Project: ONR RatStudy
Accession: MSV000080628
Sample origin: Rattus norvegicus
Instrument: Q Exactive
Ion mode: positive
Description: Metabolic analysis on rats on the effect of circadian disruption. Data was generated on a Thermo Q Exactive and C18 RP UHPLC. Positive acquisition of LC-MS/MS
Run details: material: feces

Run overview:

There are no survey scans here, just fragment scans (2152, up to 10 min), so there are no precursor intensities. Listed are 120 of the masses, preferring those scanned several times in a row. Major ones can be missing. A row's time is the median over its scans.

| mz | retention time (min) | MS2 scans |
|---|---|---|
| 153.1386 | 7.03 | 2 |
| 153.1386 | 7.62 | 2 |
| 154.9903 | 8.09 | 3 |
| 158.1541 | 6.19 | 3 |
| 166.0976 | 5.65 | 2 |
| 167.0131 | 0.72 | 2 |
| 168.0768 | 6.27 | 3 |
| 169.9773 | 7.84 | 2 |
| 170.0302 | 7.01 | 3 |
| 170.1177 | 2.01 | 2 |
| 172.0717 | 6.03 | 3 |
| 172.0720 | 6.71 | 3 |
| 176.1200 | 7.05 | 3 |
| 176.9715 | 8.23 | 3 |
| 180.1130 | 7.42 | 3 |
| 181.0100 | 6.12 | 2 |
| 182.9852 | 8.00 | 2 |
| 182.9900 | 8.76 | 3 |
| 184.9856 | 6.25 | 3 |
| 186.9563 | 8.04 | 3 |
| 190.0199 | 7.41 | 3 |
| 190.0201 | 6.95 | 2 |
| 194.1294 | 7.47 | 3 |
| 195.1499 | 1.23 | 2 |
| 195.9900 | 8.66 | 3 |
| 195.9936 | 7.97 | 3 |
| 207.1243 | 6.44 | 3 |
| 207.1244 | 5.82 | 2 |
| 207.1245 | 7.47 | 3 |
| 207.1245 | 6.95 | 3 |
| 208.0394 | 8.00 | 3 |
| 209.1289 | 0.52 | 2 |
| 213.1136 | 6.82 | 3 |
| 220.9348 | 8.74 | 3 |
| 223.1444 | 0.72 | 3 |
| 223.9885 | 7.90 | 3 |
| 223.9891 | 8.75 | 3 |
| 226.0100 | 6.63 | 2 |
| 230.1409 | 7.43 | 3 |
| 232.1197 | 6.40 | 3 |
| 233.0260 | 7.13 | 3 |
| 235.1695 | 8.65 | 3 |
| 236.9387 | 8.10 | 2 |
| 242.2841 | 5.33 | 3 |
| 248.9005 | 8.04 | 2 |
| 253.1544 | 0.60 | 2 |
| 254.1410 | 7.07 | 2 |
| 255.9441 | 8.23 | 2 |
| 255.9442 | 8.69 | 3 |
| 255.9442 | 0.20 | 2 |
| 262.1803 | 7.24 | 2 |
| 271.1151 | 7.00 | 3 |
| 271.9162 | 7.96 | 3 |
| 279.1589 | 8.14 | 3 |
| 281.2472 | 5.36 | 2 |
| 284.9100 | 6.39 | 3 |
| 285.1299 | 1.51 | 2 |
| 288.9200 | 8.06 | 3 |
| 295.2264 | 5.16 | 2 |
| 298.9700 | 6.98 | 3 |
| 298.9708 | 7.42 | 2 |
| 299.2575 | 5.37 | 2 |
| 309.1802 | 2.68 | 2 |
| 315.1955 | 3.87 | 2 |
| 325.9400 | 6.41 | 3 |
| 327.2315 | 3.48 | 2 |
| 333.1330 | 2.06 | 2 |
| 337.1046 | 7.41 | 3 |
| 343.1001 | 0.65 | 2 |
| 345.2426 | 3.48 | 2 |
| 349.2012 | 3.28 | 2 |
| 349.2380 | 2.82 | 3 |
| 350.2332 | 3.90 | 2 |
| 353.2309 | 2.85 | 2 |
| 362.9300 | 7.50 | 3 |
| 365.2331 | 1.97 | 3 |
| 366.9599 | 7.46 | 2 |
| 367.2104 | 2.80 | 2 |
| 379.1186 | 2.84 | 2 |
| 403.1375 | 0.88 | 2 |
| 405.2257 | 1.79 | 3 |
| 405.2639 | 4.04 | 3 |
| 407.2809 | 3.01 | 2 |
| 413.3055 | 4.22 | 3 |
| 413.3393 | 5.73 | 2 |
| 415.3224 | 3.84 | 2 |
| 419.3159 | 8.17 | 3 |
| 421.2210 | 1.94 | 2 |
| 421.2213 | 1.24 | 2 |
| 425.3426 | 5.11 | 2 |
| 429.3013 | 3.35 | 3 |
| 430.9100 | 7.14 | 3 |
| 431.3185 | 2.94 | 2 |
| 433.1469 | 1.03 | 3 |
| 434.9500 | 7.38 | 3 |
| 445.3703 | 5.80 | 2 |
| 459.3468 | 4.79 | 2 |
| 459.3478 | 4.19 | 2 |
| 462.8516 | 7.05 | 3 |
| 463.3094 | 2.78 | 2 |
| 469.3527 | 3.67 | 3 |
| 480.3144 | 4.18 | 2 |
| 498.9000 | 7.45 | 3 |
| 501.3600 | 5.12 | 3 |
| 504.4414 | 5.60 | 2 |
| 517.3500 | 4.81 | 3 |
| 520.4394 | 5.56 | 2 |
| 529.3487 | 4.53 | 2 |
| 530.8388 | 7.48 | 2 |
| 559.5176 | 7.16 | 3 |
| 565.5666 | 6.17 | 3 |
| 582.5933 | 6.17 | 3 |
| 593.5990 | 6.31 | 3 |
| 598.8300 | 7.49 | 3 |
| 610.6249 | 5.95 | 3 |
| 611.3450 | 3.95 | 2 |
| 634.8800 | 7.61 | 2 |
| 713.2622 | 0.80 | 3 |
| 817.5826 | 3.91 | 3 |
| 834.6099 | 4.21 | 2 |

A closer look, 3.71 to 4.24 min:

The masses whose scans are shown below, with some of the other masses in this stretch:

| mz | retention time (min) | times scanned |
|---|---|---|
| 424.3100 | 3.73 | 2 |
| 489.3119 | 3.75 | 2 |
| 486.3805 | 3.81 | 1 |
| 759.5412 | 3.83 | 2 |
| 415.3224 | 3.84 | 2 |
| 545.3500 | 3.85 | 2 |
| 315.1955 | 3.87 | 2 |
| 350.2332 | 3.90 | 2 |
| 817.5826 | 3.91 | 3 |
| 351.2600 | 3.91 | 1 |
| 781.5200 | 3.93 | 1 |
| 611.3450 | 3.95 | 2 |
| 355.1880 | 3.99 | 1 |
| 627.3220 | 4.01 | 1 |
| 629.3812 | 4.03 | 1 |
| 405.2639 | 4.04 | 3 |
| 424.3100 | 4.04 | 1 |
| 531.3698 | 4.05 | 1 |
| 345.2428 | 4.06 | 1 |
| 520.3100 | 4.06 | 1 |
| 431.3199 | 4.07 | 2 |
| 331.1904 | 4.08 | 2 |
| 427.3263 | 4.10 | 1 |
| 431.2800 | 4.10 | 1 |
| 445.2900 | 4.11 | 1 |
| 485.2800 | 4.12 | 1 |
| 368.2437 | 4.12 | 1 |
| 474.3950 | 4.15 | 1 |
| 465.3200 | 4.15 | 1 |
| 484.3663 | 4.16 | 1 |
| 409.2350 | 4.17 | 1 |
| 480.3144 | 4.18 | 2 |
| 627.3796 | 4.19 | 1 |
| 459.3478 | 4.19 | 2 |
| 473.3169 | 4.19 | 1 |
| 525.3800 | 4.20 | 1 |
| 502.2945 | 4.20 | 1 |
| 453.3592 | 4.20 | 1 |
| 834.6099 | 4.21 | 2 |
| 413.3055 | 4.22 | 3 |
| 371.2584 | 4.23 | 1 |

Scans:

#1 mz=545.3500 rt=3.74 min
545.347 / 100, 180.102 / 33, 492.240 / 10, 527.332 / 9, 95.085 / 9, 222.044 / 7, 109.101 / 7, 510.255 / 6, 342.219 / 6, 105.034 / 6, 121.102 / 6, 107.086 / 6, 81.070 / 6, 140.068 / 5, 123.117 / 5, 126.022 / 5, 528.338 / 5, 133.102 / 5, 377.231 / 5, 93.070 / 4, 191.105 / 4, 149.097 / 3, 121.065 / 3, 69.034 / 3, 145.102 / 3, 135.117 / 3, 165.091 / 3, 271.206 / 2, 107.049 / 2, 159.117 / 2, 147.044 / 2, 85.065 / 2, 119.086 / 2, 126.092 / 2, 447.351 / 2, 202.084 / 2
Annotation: Fragments with one fitting formula: 159.117 C12H15+, 145.102 C11H13+, 135.117 C10H15+, 133.102 C10H13+, 123.117 C9H15+, 121.102 C9H13+, 119.086 C9H11+, 109.101 C8H13+, 107.086 C8H11+, 95.085 C7H11+, 93.070 C7H9+, 81.070 C6H9+.

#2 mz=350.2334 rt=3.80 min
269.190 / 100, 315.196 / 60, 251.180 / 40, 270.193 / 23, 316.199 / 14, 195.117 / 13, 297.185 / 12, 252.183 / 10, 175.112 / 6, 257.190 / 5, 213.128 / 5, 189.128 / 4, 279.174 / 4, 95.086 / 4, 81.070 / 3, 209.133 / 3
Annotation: [M+NH4]+ of C20H28O4; a weak lead is CC(C)(O)c1ccc2c(c1)C(O)CC1C(C)(C(=O)O)CCCC21C or something close to it.
Possible structures for C20H28O4 [M+NH4]+ (probability):
0.28 CC(C)(O)c1ccc2c(c1)C(O)CC1C(C)(C(=O)O)CCCC21C
0.12 CC(CO)c1ccc2c(c1)C(O)CC1C(C)(C(=O)O)CCCC21C
0.05 1beta,7beta-Dihydroxydehydroabietic acid, CC(C)c1ccc2c(c1)C(O)CC1C(C)(C(=O)O)CCC(O)C21C
0.03 CC(C)(O)c1ccc2c(c1)CCC1C(C)(C(=O)O)CCC(O)C21C
0.03 CC(O)(CO)c1ccc2c(c1)CCC1C(C)(C(=O)O)CCCC21C
0.49 other
Peak formulas, by exact mass:
175.112 C12H15O+ (C8H17NO3 lost)
251.180 C19H23+
257.190 C18H25O+ (C2H7NO3 lost)
269.190 C19H25O+
297.185 C20H25O2+ (2 H2O + NH3 lost)
315.196 C20H27O3+ (H2O + NH3 lost)

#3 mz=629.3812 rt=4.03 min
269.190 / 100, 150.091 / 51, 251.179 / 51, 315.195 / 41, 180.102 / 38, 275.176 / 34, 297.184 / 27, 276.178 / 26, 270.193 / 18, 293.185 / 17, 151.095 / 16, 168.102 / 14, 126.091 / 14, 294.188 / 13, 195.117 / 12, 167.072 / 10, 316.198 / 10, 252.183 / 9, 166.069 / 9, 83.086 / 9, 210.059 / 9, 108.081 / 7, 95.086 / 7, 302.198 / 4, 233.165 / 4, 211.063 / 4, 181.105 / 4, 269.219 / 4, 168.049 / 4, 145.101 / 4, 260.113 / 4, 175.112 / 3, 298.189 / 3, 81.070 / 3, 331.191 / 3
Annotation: Fragments with one fitting formula: 108.081 C7H10N+, 95.086 C7H11+, 83.086 C6H11+.

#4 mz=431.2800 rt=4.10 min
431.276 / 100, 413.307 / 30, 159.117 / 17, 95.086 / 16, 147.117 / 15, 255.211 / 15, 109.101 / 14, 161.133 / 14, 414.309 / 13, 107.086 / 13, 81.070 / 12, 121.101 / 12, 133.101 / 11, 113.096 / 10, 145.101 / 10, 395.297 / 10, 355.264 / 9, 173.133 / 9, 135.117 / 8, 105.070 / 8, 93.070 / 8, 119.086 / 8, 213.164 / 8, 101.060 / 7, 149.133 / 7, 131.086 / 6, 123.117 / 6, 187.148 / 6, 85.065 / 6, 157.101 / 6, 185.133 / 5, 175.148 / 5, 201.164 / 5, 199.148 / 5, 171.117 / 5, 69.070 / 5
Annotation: C24H40NaO5+; most likely C24H40O5 as [M+Na]+. No structure assigned. Class: Steroids and steroid derivatives.
Possible structures for C24H40O5 [M+Na]+ (probability):
0.23 cholic acid, CC(CCC(=O)O)C1CCC2C3C(O)CC4CC(O)CCC4(C)C3CC(O)C12C
0.05 CC(C(=O)OCCO)C1CCC2C3C(O)CC4CC(O)CCC4(C)C3CCC12C
0.04 3alpha,11beta,12beta-Trihydroxy-5beta-cholan-24-oic Acid, CC(CCC(=O)O)C1CCC2C3CCC4CC(O)CCC4(C)C3C(O)C(O)C12C
0.04 6a,12a-Dihydroxylithocholic acid, CC(CCC(=O)O)C1CCC2C3CC(O)C4CC(O)CCC4(C)C3CC(O)C12C
0.03 1,3,12-Trihydroxycholan-24-oic acid, CC(CCC(=O)O)C1CCC2C3CCC4CC(O)CC(O)C4(C)C3CC(O)C12C
0.61 other
Peak formulas, by exact mass:
69.070 C5H9+
81.070 C6H9+
85.065 C5H9O+
93.070 C7H9+
95.086 C7H11+
101.060 C5H9O2+
105.070 C8H9+
107.086 C8H11+
109.101 C8H13+
113.096 C7H13O+
119.086 C9H11+
121.101 C9H13+
123.117 C9H15+
131.086 C10H11+
133.101 C10H13+
135.117 C10H15+
145.101 C11H13+
147.117 C11H15+
149.133 C11H17+
157.101 C12H13+
159.117 C12H15+
161.133 C12H17+
171.117 C13H15+
173.133 C13H17+
175.148 C13H19+
185.133 C14H17+
187.148 C14H19+
199.148 C15H19+
201.164 C15H21+
213.164 C16H21+
255.211 C19H27+
355.264 C24H35O2+
431.276 precursor

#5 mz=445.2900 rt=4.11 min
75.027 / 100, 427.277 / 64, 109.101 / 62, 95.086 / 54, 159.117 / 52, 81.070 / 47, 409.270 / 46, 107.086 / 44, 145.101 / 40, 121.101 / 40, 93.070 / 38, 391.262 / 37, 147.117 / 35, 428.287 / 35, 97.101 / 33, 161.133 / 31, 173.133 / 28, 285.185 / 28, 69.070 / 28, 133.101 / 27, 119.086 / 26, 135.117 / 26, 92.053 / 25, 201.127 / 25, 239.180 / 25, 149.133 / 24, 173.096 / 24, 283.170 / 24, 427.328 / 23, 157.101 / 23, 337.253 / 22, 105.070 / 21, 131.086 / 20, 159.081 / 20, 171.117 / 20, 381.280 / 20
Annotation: Precursor loses 2 H2O to 409.270. Fragments with one fitting formula: 173.133 C13H17+, 171.117 C13H15+, 161.133 C12H17+, 159.117 C12H15+, 157.101 C12H13+, 149.133 C11H17+, 147.117 C11H15+, 145.101 C11H13+, 135.117 C10H15+, 133.101 C10H13+, 131.086 C10H11+, 121.101 C9H13+, 119.086 C9H11+, 109.101 C8H13+, 107.086 C8H11+, 105.070 C8H9+, 97.101 C7H13+, 95.086 C7H11+, 93.070 C7H9+, 81.070 C6H9+, 69.070 C5H9+.

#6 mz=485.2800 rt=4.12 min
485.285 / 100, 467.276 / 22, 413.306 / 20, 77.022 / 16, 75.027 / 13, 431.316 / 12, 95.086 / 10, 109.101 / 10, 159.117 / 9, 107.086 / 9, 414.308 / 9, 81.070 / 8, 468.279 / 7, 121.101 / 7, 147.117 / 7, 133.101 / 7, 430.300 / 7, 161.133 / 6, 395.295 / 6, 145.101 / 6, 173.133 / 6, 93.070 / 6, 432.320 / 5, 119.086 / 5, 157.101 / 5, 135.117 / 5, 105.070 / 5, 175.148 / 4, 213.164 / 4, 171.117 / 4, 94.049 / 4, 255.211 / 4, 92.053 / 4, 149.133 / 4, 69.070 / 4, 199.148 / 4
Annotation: Fragments with one fitting formula: 173.133 C13H17+, 171.117 C13H15+, 161.133 C12H17+, 159.117 C12H15+, 157.101 C12H13+, 149.133 C11H17+, 147.117 C11H15+, 145.101 C11H13+, 135.117 C10H15+, 133.101 C10H13+, 121.101 C9H13+, 119.086 C9H11+, 109.101 C8H13+, 107.086 C8H11+, 105.070 C8H9+, 95.086 C7H11+, 93.070 C7H9+, 81.070 C6H9+, 77.022 C2H5O3+, 69.070 C5H9+.

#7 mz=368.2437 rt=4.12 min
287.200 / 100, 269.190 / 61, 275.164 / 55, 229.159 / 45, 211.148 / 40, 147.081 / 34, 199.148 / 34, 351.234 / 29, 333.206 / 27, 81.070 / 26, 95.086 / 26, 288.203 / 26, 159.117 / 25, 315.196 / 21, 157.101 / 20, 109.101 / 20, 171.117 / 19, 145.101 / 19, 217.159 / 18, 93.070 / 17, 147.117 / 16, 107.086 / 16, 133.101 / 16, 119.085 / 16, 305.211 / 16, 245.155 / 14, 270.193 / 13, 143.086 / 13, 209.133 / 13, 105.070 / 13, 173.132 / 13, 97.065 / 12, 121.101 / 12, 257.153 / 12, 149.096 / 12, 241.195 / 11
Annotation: C20H34NO5+; most likely C20H30O5 as [M+NH4]+. No structure assigned.
Peak formulas, by exact mass:
81.070 C6H9+
93.070 C7H9+
95.086 C7H11+
97.065 C6H9O+
105.070 C8H9+
107.086 C8H11+
109.101 C8H13+
119.085 C9H11+
121.101 C9H13+
133.101 C10H13+
143.086 C11H11+
145.101 C11H13+
147.081 C10H11O+
147.117 C11H15+
149.096 C10H13O+
157.101 C12H13+
159.117 C12H15+
171.117 C13H15+
173.132 C13H17+ (C7H17NO5 lost)
199.148 C15H19+
217.159 C15H21O+ (C5H13NO4 lost)
241.195 C18H25+
257.153 C17H21O2+
269.190 C19H25O+
275.164 C17H23O3+
287.200 C19H27O2+
305.211 C19H29O3+ (CH5NO2 lost)
315.196 C20H27O3+ (2 H2O + NH3 lost)
333.206 C20H29O4+ (H2O + NH3 lost)

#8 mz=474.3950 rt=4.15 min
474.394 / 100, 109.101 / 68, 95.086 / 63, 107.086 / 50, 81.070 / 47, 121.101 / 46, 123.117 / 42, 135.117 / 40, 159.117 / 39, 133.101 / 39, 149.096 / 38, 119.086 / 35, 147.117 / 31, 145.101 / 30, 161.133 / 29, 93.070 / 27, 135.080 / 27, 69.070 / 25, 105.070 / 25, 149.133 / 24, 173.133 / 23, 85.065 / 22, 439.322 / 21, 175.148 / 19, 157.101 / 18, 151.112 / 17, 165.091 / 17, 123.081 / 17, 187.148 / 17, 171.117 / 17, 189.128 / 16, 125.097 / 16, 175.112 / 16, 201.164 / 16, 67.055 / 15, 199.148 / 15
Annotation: C30H52NO3+; most likely C30H48O3 as [M+NH4]+. No structure assigned. Class: Prenol lipids.
Peak formulas, by exact mass:
67.055 C5H7+
69.070 C5H9+
81.070 C6H9+
85.065 C5H9O+
93.070 C7H9+
95.086 C7H11+
105.070 C8H9+
107.086 C8H11+
109.101 C8H13+
119.086 C9H11+
121.101 C9H13+
123.081 C8H11O+
123.117 C9H15+
125.097 C8H13O+
133.101 C10H13+
135.080 C9H11O+
135.117 C10H15+
145.101 C11H13+
147.117 C11H15+
149.096 C10H13O+
149.133 C11H17+
151.112 C10H15O+
157.101 C12H13+
159.117 C12H15+
161.133 C12H17+
165.091 C10H13O2+
171.117 C13H15+
173.133 C13H17+
175.112 C12H15O+
175.148 C13H19+
187.148 C14H19+
189.128 C13H17O+
199.148 C15H19+
201.164 C15H21+
474.394 precursor

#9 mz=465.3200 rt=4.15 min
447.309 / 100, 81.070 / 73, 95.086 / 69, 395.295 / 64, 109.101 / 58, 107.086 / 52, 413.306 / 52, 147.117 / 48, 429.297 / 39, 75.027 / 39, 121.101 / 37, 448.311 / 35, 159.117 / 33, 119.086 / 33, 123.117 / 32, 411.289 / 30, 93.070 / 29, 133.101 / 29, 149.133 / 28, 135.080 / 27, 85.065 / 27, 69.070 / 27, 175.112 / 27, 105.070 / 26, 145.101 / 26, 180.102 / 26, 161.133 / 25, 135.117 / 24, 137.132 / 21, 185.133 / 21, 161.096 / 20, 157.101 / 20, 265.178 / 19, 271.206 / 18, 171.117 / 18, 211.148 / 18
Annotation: Ion formula probably C27H45O6+. A better scan would help confirm this.
Peak formulas, by exact mass:
69.070 C5H9+
81.070 C6H9+
85.065 C5H9O+
93.070 C7H9+
95.086 C7H11+
105.070 C8H9+
107.086 C8H11+
109.101 C8H13+
119.086 C9H11+
121.101 C9H13+
123.117 C9H15+
133.101 C10H13+
135.080 C9H11O+
135.117 C10H15+
137.132 C10H17+
145.101 C11H13+
147.117 C11H15+
149.133 C11H17+
157.101 C12H13+
159.117 C12H15+
161.096 C11H13O+
161.133 C12H17+
171.117 C13H15+
175.112 C12H15O+
185.133 C14H17+
211.148 C16H19+
265.178 C16H25O3+
271.206 C19H27O+ (C8H18O5 lost)
411.289 C27H39O3+ (3 H2O lost)
429.297 C27H41O4+ (2 H2O lost)
447.309 C27H43O5+ (H2O lost)

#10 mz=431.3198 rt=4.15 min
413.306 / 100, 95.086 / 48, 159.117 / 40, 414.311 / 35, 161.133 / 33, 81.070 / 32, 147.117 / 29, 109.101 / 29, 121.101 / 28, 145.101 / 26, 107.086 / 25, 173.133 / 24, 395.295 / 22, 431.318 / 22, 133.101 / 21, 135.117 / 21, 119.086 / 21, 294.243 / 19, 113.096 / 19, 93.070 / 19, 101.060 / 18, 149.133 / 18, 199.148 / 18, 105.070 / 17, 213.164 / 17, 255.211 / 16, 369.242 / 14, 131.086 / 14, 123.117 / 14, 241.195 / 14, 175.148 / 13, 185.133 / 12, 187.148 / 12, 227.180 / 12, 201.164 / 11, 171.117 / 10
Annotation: Likely CC(CCCC(CO)C(=O)O)C1CCC2C3C(O)CC4CC(O)CCC4(C)C3CC(O)C12C or a close isomer (C27H46O6, [M+H-2H2O]+). Class: Steroids and steroid derivatives.
Possible structures for C27H46O6 [M+H-2H2O]+ (probability):
0.31 CC(CCCC(CO)C(=O)O)C1CCC2C3C(O)CC4CC(O)CCC4(C)C3CC(O)C12C
0.07 CC(CCC(O)C(C)C(=O)O)C1CCC2C3C(O)CC4CC(O)CCC4(C)C3CC(O)C12C
0.04 CC(CC(O)CC(C)C1CCC2C3C(O)CC4CC(O)CCC4(C)C3CC(O)C12C)C(=O)O
0.58 other
Peak formulas, by exact mass:
81.070 C6H9+
93.070 C7H9+
95.086 C7H11+
101.060 C5H9O2+
105.070 C8H9+
107.086 C8H11+
109.101 C8H13+
113.096 C7H13O+
119.086 C9H11+
121.101 C9H13+
123.117 C9H15+
131.086 C10H11+
133.101 C10H13+
135.117 C10H15+
145.101 C11H13+
147.117 C11H15+
149.133 C11H17+
159.117 C12H15+
161.133 C12H17+
171.117 C13H15+
173.133 C13H17+
175.148 C13H19+
185.133 C14H17+
187.148 C14H19+
199.148 C15H19+
201.164 C15H21+
213.164 C16H21+
227.180 C17H23+
241.195 C18H25+ (C9H18O4 lost)
255.211 C19H27+ (C8H16O4 lost)
369.242 C24H33O3+
395.295 C27H39O2+ (2 H2O lost)
413.306 C27H41O3+ (H2O lost)
431.318 precursor

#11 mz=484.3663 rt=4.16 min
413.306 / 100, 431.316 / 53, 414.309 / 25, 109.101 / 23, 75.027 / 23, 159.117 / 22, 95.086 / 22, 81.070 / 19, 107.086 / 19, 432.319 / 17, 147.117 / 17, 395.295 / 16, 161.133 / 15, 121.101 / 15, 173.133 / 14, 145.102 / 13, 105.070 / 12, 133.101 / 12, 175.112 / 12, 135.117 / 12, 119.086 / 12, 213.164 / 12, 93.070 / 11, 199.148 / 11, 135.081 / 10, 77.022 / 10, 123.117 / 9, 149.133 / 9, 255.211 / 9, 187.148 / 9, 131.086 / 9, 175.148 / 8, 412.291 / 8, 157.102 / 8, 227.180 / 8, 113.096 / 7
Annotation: Ion formula probably C27H50NO6+.
Peak formulas, by exact mass:
77.022 C2H5O3+
81.070 C6H9+
93.070 C7H9+
95.086 C7H11+
105.070 C8H9+
107.086 C8H11+
109.101 C8H13+
113.096 C7H13O+
119.086 C9H11+
121.101 C9H13+
123.117 C9H15+
131.086 C10H11+
133.101 C10H13+
135.081 C9H11O+
135.117 C10H15+
145.102 C11H13+
147.117 C11H15+
149.133 C11H17+
157.102 C12H13+
159.117 C12H15+
161.133 C12H17+
173.133 C13H17+
175.112 C12H15O+
175.148 C13H19+
187.148 C14H19+
199.148 C15H19+
213.164 C16H21+
227.180 C17H23+
255.211 C19H27+
395.295 C27H39O2+
413.306 C27H41O3+
431.316 C27H43O4+ (2 H2O + NH3 lost)

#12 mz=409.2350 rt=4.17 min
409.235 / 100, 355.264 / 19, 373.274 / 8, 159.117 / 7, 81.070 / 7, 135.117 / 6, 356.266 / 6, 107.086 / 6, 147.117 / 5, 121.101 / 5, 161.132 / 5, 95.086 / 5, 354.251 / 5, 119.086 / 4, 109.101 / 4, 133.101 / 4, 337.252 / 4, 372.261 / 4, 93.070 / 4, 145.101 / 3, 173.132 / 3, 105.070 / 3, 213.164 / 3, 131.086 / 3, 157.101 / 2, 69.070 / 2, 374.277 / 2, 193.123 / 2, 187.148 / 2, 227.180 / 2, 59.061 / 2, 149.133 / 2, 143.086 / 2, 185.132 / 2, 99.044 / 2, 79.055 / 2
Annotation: Ion formula probably C24H34NaO4+.
Peak formulas, by exact mass:
69.070 C5H9+
79.055 C6H7+
81.070 C6H9+
93.070 C7H9+
95.086 C7H11+
99.044 C5H7O2+
105.070 C8H9+
107.086 C8H11+
109.101 C8H13+
119.086 C9H11+
121.101 C9H13+
131.086 C10H11+
133.101 C10H13+
135.117 C10H15+
143.086 C11H11+
145.101 C11H13+
147.117 C11H15+
149.133 C11H17+
157.101 C12H13+
159.117 C12H15+
161.132 C12H17+
173.132 C13H17+
185.132 C14H17+
187.148 C14H19+
193.123 C12H17O2+
213.164 C16H21+ (C8H13NaO4 lost)
227.180 C17H23+ (C7H11NaO4 lost)
409.235 precursor

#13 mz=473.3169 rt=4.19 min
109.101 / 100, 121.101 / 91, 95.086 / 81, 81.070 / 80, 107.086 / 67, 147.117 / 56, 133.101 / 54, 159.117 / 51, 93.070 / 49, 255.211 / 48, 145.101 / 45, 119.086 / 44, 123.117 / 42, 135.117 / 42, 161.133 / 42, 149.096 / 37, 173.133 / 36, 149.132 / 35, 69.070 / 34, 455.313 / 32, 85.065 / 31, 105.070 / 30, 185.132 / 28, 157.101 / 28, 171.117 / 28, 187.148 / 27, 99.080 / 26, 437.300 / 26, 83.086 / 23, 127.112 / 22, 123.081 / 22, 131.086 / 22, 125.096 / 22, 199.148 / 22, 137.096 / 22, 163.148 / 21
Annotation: Fragments with one fitting formula: 173.133 C13H17+, 171.117 C13H15+, 163.148 C12H19+, 161.133 C12H17+, 159.117 C12H15+, 157.101 C12H13+, 149.132 C11H17+, 147.117 C11H15+, 145.101 C11H13+, 135.117 C10H15+, 133.101 C10H13+, 131.086 C10H11+, 123.117 C9H15+, 121.101 C9H13+, 119.086 C9H11+, 109.101 C8H13+, 107.086 C8H11+, 105.070 C8H9+, 95.086 C7H11+, 93.070 C7H9+, 83.086 C6H11+, 81.070 C6H9+, 69.070 C5H9+. Tentative formulas, best first: C31H41N2O2+ 0.20.

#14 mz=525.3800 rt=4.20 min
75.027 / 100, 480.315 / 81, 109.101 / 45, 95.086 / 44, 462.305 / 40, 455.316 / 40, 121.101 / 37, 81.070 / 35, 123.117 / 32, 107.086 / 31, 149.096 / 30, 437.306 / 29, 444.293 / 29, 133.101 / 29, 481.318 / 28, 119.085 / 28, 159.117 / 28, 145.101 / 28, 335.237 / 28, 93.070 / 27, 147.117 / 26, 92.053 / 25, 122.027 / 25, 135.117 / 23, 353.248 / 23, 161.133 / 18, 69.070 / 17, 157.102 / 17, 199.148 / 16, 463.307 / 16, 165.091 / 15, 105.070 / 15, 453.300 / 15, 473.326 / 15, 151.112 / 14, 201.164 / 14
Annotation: Ion formula probably C30H53O7+. Another ion of the same compound would help confirm this.
Peak formulas, by exact mass:
69.070 C5H9+
81.070 C6H9+
93.070 C7H9+
95.086 C7H11+
105.070 C8H9+
107.086 C8H11+
109.101 C8H13+
119.085 C9H11+
121.101 C9H13+
123.117 C9H15+
133.101 C10H13+
135.117 C10H15+
145.101 C11H13+
147.117 C11H15+
149.096 C10H13O+
151.112 C10H15O+
157.102 C12H13+
159.117 C12H15+
161.133 C12H17+
165.091 C10H13O2+
199.148 C15H19+
201.164 C15H21+
437.306 C29H41O3+
455.316 C29H43O4+
473.326 C29H45O5+

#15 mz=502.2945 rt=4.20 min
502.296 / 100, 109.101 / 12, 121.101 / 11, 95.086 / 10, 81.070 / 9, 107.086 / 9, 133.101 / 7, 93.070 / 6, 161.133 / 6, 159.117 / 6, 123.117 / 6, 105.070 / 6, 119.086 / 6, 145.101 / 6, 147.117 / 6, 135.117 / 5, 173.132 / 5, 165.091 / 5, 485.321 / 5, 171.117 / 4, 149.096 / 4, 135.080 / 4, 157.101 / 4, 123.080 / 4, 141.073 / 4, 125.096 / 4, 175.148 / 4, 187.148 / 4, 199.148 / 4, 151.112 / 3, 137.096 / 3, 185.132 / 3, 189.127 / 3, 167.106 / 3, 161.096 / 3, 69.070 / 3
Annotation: C27H45NNaO4S+; most likely C27H45NO4S as [M+Na]+. No structure assigned. Class: Steroids and steroid derivatives. Another ion of the same compound would help confirm this.
Peak formulas, by exact mass:
69.070 C5H9+
81.070 C6H9+
93.070 C7H9+
95.086 C7H11+
105.070 C8H9+
107.086 C8H11+
109.101 C8H13+
119.086 C9H11+
121.101 C9H13+
123.080 C8H11O+
123.117 C9H15+
125.096 C8H13O+
133.101 C10H13+
135.080 C9H11O+
135.117 C10H15+
137.096 C9H13O+
141.073 C8H13S+
145.101 C11H13+
147.117 C11H15+
149.096 C10H13O+
151.112 C10H15O+
157.101 C12H13+
159.117 C12H15+
161.096 C11H13O+
161.133 C12H17+
165.091 C10H13O2+
167.106 C10H15O2+
171.117 C13H15+
173.132 C13H17+
175.148 C13H19+
185.132 C14H17+
187.148 C14H19+
189.127 C13H17O+
199.148 C15H19+
502.296 precursor

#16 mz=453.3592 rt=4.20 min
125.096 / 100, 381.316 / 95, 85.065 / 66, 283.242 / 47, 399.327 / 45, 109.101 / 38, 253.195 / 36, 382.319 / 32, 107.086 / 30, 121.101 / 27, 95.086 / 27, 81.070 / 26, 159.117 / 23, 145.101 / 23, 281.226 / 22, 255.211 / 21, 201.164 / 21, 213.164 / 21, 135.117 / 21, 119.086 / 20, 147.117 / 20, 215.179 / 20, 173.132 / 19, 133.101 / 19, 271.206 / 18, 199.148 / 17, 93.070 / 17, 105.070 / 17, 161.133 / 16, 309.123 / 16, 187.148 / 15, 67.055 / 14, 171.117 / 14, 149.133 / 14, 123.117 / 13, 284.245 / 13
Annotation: [M+H]+ of C27H48O5; a weak lead is 5beta-Bufol, CC(CCCC(C)(O)CO)C1CCC2C3C(O)CC4CC(O)CCC4(C)C3CC(O)C12C or something close to it. Class: Steroids and steroid derivatives.
Peak formulas, by exact mass:
67.055 C5H7+
81.070 C6H9+
85.065 C5H9O+
93.070 C7H9+
95.086 C7H11+
105.070 C8H9+
107.086 C8H11+
109.101 C8H13+
119.086 C9H11+
121.101 C9H13+
123.117 C9H15+
125.096 C8H13O+
133.101 C10H13+
135.117 C10H15+
145.101 C11H13+
147.117 C11H15+
149.133 C11H17+
159.117 C12H15+
161.133 C12H17+
171.117 C13H15+
173.132 C13H17+
187.148 C14H19+
199.148 C15H19+
201.164 C15H21+
213.164 C16H21+
215.179 C16H23+
381.316 C27H41O+
399.327 C27H43O2+ (3 H2O lost)

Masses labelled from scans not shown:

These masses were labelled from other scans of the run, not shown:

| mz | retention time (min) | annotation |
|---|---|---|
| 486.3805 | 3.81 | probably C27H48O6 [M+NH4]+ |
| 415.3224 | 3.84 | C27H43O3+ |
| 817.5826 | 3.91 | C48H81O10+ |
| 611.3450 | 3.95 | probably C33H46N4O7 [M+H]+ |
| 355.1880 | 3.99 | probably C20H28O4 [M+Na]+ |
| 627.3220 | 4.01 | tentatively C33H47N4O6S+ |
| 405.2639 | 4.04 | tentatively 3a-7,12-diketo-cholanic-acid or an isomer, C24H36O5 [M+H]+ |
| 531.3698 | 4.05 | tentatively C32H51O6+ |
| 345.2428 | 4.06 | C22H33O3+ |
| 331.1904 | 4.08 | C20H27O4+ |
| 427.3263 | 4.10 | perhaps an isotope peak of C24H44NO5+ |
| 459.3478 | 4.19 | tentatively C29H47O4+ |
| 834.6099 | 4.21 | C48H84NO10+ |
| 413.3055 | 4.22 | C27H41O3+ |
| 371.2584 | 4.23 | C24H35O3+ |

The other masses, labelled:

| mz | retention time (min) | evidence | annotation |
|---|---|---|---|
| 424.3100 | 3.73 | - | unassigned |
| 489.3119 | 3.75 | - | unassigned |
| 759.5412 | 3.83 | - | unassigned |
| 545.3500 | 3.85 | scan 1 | unassigned |
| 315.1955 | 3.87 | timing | probably [M+H-H2O]+ of the molecule that gives 350.2332 (C20H28O4) |
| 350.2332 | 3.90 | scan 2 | tentatively CC(C)(O)c1ccc2c(c1)C(O)CC1C(C)(C(=O)O)CCCC21C or an isomer, C20H28O4 [M+NH4]+ |
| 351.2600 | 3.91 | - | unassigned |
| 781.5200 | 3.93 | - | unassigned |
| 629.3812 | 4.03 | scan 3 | unassigned |
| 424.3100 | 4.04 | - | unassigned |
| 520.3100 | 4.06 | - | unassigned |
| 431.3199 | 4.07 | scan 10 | likely CC(CCCC(CO)C(=O)O)C1CCC2C3C(O)CC4CC(O)CCC4(C)C3CC(O)C12C or an isomer, C27H46O6 [M+H-2H2O]+ |
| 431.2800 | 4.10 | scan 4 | probably C24H40O5 [M+Na]+ |
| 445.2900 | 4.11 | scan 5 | unassigned |
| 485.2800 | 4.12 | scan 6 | unassigned |
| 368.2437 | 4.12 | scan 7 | probably C20H30O5 [M+NH4]+ |
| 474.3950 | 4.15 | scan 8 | probably C30H48O3 [M+NH4]+ |
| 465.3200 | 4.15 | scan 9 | tentatively C27H45O6+ |
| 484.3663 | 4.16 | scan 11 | tentatively C27H50NO6+ |
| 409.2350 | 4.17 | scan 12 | tentatively C24H34NaO4+ |
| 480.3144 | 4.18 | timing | probably [M+H]+ of the molecule that gives 502.2945 (C27H45NO4S) |
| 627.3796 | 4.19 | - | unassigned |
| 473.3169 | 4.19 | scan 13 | unassigned |
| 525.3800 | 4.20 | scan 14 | tentatively C30H53O7+ |
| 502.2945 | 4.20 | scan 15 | probably C27H45NO4S [M+Na]+ |
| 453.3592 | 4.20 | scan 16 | tentatively 5beta-Bufol or an isomer, C27H48O5 [M+H]+ |

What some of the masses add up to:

- At 3.90 min, 2 masses probably come from one molecule, tentatively CC(C)(O)c1ccc2c(c1)C(O)CC1C(C)(C(=O)O)CCCC21C or an isomer (C20H28O4): 350.2332 [M+NH4]+ and 315.1955 [M+H-H2O]+.
- At 4.20 min, 2 masses probably come from one molecule, C27H45NO4S: 502.2945 [M+Na]+ and 480.3144 [M+H]+.